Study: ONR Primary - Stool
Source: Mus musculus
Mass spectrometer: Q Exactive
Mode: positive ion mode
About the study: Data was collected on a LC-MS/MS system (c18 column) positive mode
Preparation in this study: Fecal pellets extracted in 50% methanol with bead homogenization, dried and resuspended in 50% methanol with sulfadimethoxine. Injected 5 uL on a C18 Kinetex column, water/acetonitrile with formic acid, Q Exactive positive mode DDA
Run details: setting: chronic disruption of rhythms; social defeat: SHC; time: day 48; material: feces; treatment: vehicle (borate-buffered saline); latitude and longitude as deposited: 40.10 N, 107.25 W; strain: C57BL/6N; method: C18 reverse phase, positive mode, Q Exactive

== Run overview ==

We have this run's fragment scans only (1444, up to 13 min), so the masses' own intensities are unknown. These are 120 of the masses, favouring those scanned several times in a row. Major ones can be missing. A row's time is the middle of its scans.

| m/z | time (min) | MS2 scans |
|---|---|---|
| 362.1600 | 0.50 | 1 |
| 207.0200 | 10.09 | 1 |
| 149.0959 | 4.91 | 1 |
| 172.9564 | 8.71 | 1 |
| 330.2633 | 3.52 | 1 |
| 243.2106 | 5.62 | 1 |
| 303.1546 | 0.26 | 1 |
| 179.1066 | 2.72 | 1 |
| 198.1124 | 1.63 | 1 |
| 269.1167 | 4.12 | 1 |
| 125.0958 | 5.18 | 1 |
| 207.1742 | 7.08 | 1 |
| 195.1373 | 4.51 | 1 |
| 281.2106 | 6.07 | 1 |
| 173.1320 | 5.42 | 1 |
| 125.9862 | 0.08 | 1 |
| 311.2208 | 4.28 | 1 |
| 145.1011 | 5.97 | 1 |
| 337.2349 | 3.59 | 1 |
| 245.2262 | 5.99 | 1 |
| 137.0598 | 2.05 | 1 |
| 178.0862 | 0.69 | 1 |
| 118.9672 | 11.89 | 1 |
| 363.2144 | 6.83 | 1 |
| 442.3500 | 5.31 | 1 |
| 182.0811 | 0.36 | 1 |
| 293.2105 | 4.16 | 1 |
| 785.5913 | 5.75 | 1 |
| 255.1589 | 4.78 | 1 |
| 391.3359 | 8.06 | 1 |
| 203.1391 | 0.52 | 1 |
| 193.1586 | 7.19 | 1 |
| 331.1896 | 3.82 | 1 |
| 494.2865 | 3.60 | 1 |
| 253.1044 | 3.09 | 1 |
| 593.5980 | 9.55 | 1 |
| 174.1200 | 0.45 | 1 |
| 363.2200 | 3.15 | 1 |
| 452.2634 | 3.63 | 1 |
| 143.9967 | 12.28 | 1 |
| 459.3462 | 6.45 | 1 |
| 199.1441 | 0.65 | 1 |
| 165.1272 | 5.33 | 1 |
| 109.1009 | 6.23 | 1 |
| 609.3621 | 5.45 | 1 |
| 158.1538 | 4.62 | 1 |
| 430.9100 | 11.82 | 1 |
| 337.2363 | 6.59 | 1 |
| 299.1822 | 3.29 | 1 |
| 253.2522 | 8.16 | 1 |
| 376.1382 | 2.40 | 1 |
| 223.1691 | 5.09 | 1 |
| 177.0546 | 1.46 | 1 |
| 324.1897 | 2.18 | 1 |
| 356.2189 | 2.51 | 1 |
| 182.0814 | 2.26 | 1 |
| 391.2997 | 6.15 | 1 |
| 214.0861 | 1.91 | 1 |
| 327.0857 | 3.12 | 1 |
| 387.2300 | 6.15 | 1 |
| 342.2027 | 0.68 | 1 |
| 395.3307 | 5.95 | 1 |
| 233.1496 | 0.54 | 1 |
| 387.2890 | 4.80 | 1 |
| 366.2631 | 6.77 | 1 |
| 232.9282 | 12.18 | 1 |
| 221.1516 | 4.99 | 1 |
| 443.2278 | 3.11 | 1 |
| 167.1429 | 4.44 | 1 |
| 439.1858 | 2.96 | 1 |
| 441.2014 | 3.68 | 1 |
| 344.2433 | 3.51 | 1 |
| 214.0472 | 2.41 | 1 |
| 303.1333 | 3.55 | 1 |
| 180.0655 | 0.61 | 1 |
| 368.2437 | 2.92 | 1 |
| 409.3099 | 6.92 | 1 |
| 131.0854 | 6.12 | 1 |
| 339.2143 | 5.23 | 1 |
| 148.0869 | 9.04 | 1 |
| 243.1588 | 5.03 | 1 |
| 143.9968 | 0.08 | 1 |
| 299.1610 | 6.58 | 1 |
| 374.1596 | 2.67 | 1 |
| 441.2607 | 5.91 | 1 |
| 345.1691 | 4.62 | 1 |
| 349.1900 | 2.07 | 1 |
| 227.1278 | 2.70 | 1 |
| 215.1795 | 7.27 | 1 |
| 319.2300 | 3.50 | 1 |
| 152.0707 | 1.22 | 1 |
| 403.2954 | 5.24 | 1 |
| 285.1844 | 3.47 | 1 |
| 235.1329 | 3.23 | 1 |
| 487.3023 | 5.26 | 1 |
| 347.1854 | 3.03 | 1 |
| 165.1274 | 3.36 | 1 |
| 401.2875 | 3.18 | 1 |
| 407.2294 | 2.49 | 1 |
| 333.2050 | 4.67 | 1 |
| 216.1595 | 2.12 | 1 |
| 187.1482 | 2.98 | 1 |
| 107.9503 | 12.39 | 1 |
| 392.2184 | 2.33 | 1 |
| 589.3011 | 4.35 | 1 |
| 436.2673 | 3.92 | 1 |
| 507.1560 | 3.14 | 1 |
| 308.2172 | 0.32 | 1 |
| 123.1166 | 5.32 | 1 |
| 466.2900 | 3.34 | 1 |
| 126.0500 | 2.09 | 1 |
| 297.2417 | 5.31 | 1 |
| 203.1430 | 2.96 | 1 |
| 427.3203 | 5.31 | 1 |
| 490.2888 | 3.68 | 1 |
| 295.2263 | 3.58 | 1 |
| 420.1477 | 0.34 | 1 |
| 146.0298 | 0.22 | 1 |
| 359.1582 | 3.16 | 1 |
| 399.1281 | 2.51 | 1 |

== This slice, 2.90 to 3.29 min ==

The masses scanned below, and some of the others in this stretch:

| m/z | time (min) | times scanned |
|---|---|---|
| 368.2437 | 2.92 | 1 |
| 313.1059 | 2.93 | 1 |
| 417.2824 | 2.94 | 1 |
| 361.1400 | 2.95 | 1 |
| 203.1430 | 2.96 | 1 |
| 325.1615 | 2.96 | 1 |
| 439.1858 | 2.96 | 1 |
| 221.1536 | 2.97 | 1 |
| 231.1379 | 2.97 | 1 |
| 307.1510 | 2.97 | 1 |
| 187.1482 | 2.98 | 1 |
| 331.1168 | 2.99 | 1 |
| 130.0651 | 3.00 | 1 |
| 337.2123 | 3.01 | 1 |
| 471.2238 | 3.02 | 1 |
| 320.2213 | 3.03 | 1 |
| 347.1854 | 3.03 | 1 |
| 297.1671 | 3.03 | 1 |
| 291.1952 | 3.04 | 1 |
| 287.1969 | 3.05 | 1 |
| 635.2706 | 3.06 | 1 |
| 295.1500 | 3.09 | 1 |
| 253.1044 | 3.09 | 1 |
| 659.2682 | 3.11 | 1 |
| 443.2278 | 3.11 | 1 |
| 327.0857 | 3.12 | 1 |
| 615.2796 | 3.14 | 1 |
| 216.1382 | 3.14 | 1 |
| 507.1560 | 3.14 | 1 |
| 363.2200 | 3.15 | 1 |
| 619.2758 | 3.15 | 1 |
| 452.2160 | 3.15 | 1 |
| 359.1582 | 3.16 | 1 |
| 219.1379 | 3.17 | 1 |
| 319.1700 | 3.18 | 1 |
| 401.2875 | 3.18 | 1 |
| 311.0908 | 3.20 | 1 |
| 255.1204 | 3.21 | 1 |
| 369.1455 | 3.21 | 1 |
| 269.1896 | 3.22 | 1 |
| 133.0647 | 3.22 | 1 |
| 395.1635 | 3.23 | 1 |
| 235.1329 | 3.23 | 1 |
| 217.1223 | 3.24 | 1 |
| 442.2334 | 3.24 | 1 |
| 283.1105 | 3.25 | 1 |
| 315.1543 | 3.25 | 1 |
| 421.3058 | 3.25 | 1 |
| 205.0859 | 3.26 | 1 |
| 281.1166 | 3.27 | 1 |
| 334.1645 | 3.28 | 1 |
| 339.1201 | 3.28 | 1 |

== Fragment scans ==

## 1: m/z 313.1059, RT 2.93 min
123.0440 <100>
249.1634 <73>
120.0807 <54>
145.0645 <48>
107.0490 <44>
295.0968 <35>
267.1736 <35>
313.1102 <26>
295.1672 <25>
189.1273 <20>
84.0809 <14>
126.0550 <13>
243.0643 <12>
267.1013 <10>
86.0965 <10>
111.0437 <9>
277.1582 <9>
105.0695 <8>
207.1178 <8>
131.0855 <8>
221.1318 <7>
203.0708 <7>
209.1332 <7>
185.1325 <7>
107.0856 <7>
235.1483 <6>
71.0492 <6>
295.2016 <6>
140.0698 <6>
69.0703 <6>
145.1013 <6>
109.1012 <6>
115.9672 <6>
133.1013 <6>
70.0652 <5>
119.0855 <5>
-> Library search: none. Formula: undetermined. Neutral losses: H2O to 295.0968, CH2O2 to 267.1013. Fragments with one fitting formula: 145.1013 C11H13+, 133.1013 C10H13+, 131.0855 C10H11+, 126.0550 C6H8NO2+, 123.0440 C7H7O2+, 120.0807 C8H10N+, 119.0855 C9H11+, 111.0437 C6H7O2+, 109.1012 C8H13+, 107.0856 C8H11+, 107.0490 C7H7O+, 105.0695 C8H9+, 86.0965 C5H12N+, 84.0809 C5H10N+, 71.0492 C4H7O+, 70.0652 C4H8N+, 69.0703 C5H9+. Often a marker: 120.0807 (phenylalanine immonium); isomers are possible.

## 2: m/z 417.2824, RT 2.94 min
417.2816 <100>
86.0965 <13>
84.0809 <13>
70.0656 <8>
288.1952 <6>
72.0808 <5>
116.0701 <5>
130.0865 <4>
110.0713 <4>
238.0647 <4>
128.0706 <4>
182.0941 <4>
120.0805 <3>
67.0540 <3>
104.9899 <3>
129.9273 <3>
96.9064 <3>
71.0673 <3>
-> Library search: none. Formula: undetermined. Fragments with one fitting formula: 130.0865 C6H12NO2+, 128.0706 C6H10NO2+, 120.0805 C8H10N+, 116.0701 C5H10NO2+, 110.0713 C5H8N3+, 86.0965 C5H12N+, 84.0809 C5H10N+, 72.0808 C4H10N+, 70.0656 C4H8N+, 67.0540 C5H7+. Often a marker: 120.0805 (phenylalanine immonium), 110.0713 (histidine immonium), 86.0965 (leucine or isoleucine immonium); isomers are possible.

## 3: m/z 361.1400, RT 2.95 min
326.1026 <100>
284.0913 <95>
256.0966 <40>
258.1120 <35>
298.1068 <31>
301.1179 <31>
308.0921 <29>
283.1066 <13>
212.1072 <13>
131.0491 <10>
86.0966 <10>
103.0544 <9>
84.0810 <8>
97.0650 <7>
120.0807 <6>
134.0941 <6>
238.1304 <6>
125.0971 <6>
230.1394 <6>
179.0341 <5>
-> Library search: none. Candidate ion formulas, none certain: C18H21N2O6+, score 0.18. Neutral losses: H2O + NH3 to 326.1026. Fragments with one fitting formula: 120.0807 C8H10N+, 103.0544 C8H7+, 97.0650 C6H9O+, 86.0966 C5H12N+, 84.0810 C5H10N+.

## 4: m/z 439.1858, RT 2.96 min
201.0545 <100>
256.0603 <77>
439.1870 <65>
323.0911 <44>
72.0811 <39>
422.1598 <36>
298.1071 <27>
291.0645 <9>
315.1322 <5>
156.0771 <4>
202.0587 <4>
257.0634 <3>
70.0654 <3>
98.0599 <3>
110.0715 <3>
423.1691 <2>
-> C24H27N2O6+; most likely C24H26N2O6 as [M+H]+. No structure assigned.
Annotated peaks: 72.0811 C4H10N+; 201.0545 C12H9O3+; 256.0603 C14H10NO4+; 291.0645 C18H11O4+; 298.1071 C17H16NO4+; 323.0911 C19H15O5+; 422.1598 C24H24NO6+; 439.1870 C24H27N2O6+ precursor

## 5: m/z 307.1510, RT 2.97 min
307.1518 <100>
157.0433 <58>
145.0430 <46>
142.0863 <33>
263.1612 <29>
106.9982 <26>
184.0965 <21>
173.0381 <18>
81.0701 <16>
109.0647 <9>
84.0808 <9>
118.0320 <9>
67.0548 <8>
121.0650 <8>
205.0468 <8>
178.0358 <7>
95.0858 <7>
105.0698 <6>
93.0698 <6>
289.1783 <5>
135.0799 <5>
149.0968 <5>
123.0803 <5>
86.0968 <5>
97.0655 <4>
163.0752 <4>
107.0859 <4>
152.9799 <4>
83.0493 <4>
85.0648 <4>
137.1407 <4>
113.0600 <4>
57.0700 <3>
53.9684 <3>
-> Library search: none. Candidate ion formulas, none certain: C13H27N2O2S2+, score 0.20. Neutral losses: CO2 to 263.1612. Fragments with one fitting formula: 142.0863 C7H12NO2+, 123.0803 C8H11O+, 121.0650 C8H9O+, 113.0600 C6H9O2+, 109.0647 C7H9O+, 107.0859 C8H11+, 105.0698 C8H9+, 95.0858 C7H11+, 93.0698 C7H9+, 86.0968 C5H12N+, 85.0648 C5H9O+, 84.0808 C5H10N+, 83.0493 C5H7O+, 81.0701 C6H9+, 67.0548 C5H7+, 57.0700 C4H9+.

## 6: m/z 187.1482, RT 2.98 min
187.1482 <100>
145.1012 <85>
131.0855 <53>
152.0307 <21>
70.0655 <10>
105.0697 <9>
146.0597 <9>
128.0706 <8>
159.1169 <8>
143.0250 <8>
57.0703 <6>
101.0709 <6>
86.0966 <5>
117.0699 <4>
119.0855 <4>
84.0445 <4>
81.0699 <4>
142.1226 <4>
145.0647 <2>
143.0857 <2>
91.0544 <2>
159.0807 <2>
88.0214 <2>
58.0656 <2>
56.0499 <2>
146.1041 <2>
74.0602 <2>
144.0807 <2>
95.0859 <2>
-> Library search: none. Formula: undetermined. Neutral losses: C3H6 to 145.1012, C4H8 to 131.0855. Fragments with one fitting formula: 159.1169 C12H15+, 145.1012 C11H13+, 131.0855 C10H11+, 117.0699 C9H9+, 105.0697 C8H9+, 57.0703 C4H9+.

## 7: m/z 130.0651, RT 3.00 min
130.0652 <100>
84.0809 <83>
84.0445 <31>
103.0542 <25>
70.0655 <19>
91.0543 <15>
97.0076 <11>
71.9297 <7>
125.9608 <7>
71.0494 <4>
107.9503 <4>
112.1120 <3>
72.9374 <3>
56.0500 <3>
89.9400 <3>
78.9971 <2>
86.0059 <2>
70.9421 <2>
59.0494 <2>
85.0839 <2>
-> Composition C9H8N+; not identified further. This ion alone may not settle the call.

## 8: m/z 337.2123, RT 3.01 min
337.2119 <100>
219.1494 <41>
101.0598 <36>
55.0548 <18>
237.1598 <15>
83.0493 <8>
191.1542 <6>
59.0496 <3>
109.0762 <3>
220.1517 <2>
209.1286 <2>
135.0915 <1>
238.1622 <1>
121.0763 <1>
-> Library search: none. Candidate ion formulas, none certain: C18H29N2O4+, score 0.79. If right, neutral C18H28N2O4, [M+H]+. Under C18H29N2O4+: fragments: 237.1598 C13H21N2O2+, 219.1494 C13H19N2O+, 209.1286 C11H17N2O2+, 191.1542 C12H19N2+, 109.0762 C6H9N2+, 101.0598 C5H9O2+, 83.0493 C5H7O+, 59.0496 C3H7O+, 55.0548 C4H7+. Neutral losses: C6H10O4 to 191.1542.

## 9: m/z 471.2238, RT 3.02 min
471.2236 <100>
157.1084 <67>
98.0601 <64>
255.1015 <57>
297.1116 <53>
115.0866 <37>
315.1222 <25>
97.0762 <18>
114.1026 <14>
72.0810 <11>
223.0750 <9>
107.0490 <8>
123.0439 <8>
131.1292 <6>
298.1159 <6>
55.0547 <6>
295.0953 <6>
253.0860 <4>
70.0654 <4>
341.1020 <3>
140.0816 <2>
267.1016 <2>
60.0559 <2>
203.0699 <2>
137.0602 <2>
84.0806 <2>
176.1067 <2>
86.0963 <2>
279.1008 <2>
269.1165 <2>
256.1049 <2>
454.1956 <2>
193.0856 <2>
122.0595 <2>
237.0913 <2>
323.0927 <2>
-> Ion formula probably C24H31N4O6+. This ion alone may not settle the call.
Annotated peaks: 55.0547 C4H7+; 70.0654 C4H8N+; 72.0810 C4H10N+; 97.0762 C5H9N2+; 98.0601 C5H8NO+; 107.0490 C7H7O+; 114.1026 C5H12N3+; 115.0866 C5H11N2O+; 123.0439 C7H7O2+; 131.1292 C5H15N4+; 157.1084 C6H13N4O+; 223.0750 C15H11O2+; 253.0860 C16H13O3+; 255.1015 C16H15O3+; 297.1116 C18H17O4+; 315.1222 C18H19O5+; 471.2236 C24H31N4O6+ precursor

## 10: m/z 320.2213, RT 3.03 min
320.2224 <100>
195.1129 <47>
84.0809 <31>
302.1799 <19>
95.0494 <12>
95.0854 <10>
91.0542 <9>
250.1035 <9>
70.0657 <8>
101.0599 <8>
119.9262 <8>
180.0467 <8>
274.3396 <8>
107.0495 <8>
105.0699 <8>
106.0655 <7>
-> C19H30NO3+; most likely C19H29NO3 as [M+H]+. No structure assigned.
Chance of each structure for C19H29NO3 [M+H]+: 2-butoxyethyl 2-phenyl-2-piperidin-1-ylacetate, CCCCOCCOC(=O)C(c1ccccc1)N1CCCCC1 (0.32); CC12CCCC3(CO3)C1CC1C(C2)OC(=O)C1CN1CCCC1 (0.07); CC1CCC=C2CC3OC(=O)C(CN4CCCC4)C3C(O)C21C (0.06); something else (0.55)
Annotated peaks: 70.0657 C4H8N+; 84.0809 C5H10N+; 91.0542 C7H7+; 95.0494 C6H7O+; 95.0854 C7H11+; 101.0599 C5H9O2+; 105.0699 C8H9+; 106.0655 C7H8N+; 107.0495 C7H7O+; 320.2224 C19H30NO3+ precursor

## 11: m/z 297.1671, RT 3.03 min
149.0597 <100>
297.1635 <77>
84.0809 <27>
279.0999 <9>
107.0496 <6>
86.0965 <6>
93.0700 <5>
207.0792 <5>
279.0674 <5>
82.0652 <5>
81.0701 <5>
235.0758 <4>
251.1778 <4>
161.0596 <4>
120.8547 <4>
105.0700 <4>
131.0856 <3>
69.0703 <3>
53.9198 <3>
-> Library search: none. Formula: undetermined. Fragments with one fitting formula: 93.0700 C7H9+, 86.0965 C5H12N+, 84.0809 C5H10N+. Often a marker: 84.0809 (lysine or pipecolate immonium); isomers are possible.

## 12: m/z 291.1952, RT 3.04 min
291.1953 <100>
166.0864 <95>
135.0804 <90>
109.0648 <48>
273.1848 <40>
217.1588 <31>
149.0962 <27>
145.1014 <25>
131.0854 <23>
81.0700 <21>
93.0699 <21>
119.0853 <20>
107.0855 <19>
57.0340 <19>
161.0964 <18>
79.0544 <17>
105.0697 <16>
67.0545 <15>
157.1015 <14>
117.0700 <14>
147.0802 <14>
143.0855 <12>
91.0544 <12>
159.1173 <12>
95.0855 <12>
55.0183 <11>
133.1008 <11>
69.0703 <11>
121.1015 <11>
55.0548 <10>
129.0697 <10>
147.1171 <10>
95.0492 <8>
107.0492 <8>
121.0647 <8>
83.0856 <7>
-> Composition C18H27O3+; not identified further.
Annotated peaks: 55.0183 C3H3O+; 55.0548 C4H7+; 57.0340 C3H5O+; 67.0545 C5H7+; 69.0703 C5H9+; 79.0544 C6H7+; 81.0700 C6H9+; 83.0856 C6H11+; 91.0544 C7H7+; 93.0699 C7H9+; 95.0492 C6H7O+; 95.0855 C7H11+; 105.0697 C8H9+; 107.0492 C7H7O+; 107.0855 C8H11+; 109.0648 C7H9O+; 117.0700 C9H9+; 119.0853 C9H11+; 121.0647 C8H9O+; 121.1015 C9H13+; 129.0697 C10H9+; 131.0854 C10H11+; 133.1008 C10H13+; 135.0804 C9H11O+; 143.0855 C11H11+; 145.1014 C11H13+; 147.0802 C10H11O+; 147.1171 C11H15+; 149.0962 C10H13O+; 157.1015 C12H13+; 159.1173 C12H15+; 161.0964 C11H13O+; 217.1588 C15H21O+; 273.1848 C18H25O2+; 291.1953 C18H27O3+ precursor

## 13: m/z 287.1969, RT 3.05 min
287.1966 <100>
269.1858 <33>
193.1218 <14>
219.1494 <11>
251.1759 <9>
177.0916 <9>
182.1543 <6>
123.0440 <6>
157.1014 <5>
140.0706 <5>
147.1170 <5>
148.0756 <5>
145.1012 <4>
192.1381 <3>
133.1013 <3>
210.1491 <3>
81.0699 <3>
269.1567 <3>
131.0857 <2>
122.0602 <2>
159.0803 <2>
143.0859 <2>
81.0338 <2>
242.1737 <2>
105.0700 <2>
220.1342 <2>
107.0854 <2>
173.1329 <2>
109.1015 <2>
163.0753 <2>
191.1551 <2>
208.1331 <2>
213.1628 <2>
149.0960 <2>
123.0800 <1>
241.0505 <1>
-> Composition C14H27N2O4+; not identified further. A better scan would help confirm this.
Annotated peaks: 81.0338 C5H5O+; 81.0699 C6H9+; 105.0700 C8H9+; 107.0854 C8H11+; 109.1015 C8H13+; 122.0602 C7H8NO+; 123.0440 C7H7O2+; 123.0800 C8H11O+; 131.0857 C10H11+; 133.1013 C10H13+; 140.0706 C7H10NO2+; 143.0859 C11H11+; 145.1012 C11H13+; 147.1170 C11H15+; 148.0756 C9H10NO+; 149.0960 C10H13O+; 157.1014 C12H13+; 159.0803 C11H11O+; 173.1329 C13H17+; 177.0916 C11H13O2+; 182.1543 C11H20NO+; 191.1551 C12H19N2+; 192.1381 C12H18NO+; 193.1218 C12H17O2+; 208.1331 C12H18NO2+; 210.1491 C12H20NO2+; 219.1494 C13H19N2O+; 251.1759 C14H23N2O2+; 269.1858 C14H25N2O3+; 287.1966 C14H27N2O4+ precursor

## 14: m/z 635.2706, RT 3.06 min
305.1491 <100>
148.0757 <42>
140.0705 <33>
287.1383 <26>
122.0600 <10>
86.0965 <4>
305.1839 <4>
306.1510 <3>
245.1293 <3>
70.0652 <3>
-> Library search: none. Formula: undetermined. Fragments with one fitting formula: 140.0705 C7H10NO2+, 122.0600 C7H8NO+.

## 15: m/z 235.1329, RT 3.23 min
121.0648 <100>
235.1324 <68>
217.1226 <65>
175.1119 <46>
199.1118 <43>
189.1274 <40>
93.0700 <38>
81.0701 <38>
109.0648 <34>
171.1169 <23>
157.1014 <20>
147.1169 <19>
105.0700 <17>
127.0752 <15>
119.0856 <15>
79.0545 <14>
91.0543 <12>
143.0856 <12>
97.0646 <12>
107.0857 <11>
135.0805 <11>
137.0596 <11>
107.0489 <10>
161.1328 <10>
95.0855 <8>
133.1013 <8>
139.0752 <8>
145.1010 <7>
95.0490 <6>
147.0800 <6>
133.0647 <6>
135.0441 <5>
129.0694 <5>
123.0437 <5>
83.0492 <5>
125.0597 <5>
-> Composition C14H19O3+; not identified further.
Annotated peaks: 79.0545 C6H7+; 81.0701 C6H9+; 83.0492 C5H7O+; 91.0543 C7H7+; 93.0700 C7H9+; 95.0490 C6H7O+; 95.0855 C7H11+; 97.0646 C6H9O+; 105.0700 C8H9+; 107.0489 C7H7O+; 107.0857 C8H11+; 109.0648 C7H9O+; 119.0856 C9H11+; 121.0648 C8H9O+; 123.0437 C7H7O2+; 125.0597 C7H9O2+; 127.0752 C7H11O2+; 129.0694 C10H9+; 133.0647 C9H9O+; 133.1013 C10H13+; 135.0441 C8H7O2+; 135.0805 C9H11O+; 137.0596 C8H9O2+; 139.0752 C8H11O2+; 143.0856 C11H11+; 145.1010 C11H13+; 147.0800 C10H11O+; 147.1169 C11H15+; 157.1014 C12H13+; 161.1328 C12H17+; 171.1169 C13H15+; 175.1119 C12H15O+; 189.1274 C13H17O+; 199.1118 C14H15O+; 217.1226 C14H17O2+; 235.1324 C14H19O3+ precursor

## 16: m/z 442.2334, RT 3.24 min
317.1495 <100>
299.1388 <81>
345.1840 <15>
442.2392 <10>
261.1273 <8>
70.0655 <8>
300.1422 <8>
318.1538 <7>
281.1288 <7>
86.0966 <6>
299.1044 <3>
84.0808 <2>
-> C24H32N3O5+; most likely C24H31N3O5 as [M+H]+. No structure assigned. A better scan would help confirm this.
Chance of each structure for C24H31N3O5 [M+H]+: Tyr-Phe-Leu, CC(C)CC(NC(=O)C(Cc1ccccc1)NC(=O)C(N)Cc1ccc(O)cc1)C(=O)O (0.06); Phe-Tyr-Leu, CC(C)CC(NC(=O)C(Cc1ccc(O)cc1)NC(=O)C(N)Cc1ccccc1)C(=O)O (0.06); Phe-Tyr-Ile, CCC(C)C(NC(=O)C(Cc1ccc(O)cc1)NC(=O)C(N)Cc1ccccc1)C(=O)O (0.05); Tyr-Phe-Ile, CCC(C)C(NC(=O)C(Cc1ccccc1)NC(=O)C(N)Cc1ccc(O)cc1)C(=O)O (0.03); something else (0.80)
Annotated peaks: 70.0655 C4H8N+; 86.0966 C5H12N+; 261.1273 C19H17O+; 281.1288 C17H17N2O2+; 299.1388 C17H19N2O3+; 317.1495 C17H21N2O4+; 345.1840 C22H23N3O+•

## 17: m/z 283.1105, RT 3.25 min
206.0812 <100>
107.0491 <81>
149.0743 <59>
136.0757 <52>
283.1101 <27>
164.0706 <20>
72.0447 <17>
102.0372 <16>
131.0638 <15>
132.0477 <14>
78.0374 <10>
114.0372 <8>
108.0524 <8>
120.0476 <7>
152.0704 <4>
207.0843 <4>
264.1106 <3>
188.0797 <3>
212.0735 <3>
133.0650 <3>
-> C13H19N2O3S+; most likely C13H18N2O3S as [M+H]+. No structure assigned.
Chance of each structure for C13H18N2O3S [M+H]+: O=C(CCN=C(O)Cc1ccc(O)cc1)NCCS (in silico) (0.12); something else (0.88)
Annotated peaks: 72.0447 C3H6NO+; 78.0374 C2H8NS+; 102.0372 C4H8NS+; 107.0491 C7H7O+; 114.0372 C5H8NS+; 120.0476 C4H10NOS+; 131.0638 C5H11N2S+; 132.0477 C5H10NOS+; 136.0757 C8H10NO+; 149.0743 C5H13N2OS+; 164.0706 C9H10NO2+; 206.0812 C11H12NO3+; 283.1101 C13H19N2O3S+ precursor

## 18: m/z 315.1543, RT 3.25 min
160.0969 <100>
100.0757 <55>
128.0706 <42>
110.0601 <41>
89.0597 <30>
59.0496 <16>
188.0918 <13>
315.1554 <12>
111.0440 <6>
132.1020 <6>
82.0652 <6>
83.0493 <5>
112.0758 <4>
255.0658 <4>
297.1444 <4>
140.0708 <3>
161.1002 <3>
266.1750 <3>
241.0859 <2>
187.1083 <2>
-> Best formula C14H22N2O6 as [M+H]+; not identified further.
Annotated peaks: 59.0496 C3H7O+; 82.0652 C5H8N+; 83.0493 C5H7O+; 89.0597 C4H9O2+; 100.0757 C5H10NO+; 110.0601 C6H8NO+; 111.0440 C6H7O2+; 112.0758 C6H10NO+; 128.0706 C6H10NO2+; 132.1020 C6H14NO2+; 160.0969 C7H14NO3+; 188.0918 C8H14NO4+; 315.1554 C14H23N2O6+ precursor

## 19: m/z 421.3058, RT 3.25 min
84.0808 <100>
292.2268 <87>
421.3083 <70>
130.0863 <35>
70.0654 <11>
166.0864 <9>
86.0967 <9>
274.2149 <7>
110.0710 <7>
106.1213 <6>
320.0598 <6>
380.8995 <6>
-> Ion formula probably C24H41N2O4+.
Annotated peaks: 70.0654 C4H8N+; 84.0808 C5H10N+; 86.0967 C5H12N+; 130.0863 C6H12NO2+; 166.0864 C9H12NO2+; 292.2268 C18H30NO2+; 421.3083 C24H41N2O4+ precursor

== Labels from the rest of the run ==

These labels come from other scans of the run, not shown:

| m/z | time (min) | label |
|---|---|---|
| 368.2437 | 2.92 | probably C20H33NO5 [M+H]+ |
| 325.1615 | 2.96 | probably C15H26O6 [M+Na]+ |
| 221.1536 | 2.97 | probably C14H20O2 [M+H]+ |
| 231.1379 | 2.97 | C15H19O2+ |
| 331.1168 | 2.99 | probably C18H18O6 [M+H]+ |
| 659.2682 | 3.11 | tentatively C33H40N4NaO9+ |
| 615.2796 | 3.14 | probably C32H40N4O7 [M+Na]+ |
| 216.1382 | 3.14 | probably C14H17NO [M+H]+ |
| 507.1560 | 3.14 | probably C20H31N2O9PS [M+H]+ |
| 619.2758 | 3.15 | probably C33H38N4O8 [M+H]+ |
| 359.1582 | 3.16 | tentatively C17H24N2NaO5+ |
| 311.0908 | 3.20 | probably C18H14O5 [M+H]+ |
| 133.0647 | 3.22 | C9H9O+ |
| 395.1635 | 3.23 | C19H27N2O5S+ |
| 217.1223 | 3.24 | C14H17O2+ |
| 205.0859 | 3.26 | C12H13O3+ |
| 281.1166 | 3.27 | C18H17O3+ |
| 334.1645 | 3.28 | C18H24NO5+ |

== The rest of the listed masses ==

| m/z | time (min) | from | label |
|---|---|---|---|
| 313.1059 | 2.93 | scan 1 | unlabelled |
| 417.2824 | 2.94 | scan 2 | unlabelled |
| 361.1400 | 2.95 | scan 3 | unlabelled |
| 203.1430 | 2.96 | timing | probably [M+H-H2O]+ of the molecule that gives 221.1536 (C14H20O2) |
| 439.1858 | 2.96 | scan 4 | probably C24H26N2O6 [M+H]+ |
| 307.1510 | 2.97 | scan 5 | unlabelled |
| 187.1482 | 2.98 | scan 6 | unlabelled |
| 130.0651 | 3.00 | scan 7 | probably C9H8N+ |
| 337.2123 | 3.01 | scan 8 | unlabelled |
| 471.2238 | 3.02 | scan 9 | tentatively C24H31N4O6+ |
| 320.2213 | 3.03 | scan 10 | probably C19H29NO3 [M+H]+ |
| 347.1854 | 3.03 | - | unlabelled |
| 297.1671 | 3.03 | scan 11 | unlabelled |
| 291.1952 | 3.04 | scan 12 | C18H27O3+ |
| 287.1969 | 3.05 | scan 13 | probably C14H27N2O4+ |
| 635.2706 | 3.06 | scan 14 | unlabelled |
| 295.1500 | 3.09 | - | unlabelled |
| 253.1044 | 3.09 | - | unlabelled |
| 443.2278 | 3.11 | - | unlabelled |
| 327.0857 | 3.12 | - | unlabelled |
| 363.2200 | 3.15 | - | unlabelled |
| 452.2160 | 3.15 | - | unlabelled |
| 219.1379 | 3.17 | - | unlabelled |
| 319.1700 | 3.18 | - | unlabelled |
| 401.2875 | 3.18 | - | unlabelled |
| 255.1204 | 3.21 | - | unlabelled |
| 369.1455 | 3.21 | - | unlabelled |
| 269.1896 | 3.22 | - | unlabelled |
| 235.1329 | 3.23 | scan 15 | C14H19O3+ |
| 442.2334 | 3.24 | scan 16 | probably C24H31N3O5 [M+H]+ |
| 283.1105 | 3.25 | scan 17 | probably C13H18N2O3S [M+H]+ |
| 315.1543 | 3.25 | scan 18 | probably C14H22N2O6 [M+H]+ |
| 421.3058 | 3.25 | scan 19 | tentatively C24H41N2O4+ |
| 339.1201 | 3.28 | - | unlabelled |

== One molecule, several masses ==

- At 2.97 min, 2 masses probably come from one molecule, C14H20O2: 221.1536 [M+H]+ and 203.1430 [M+H-H2O]+.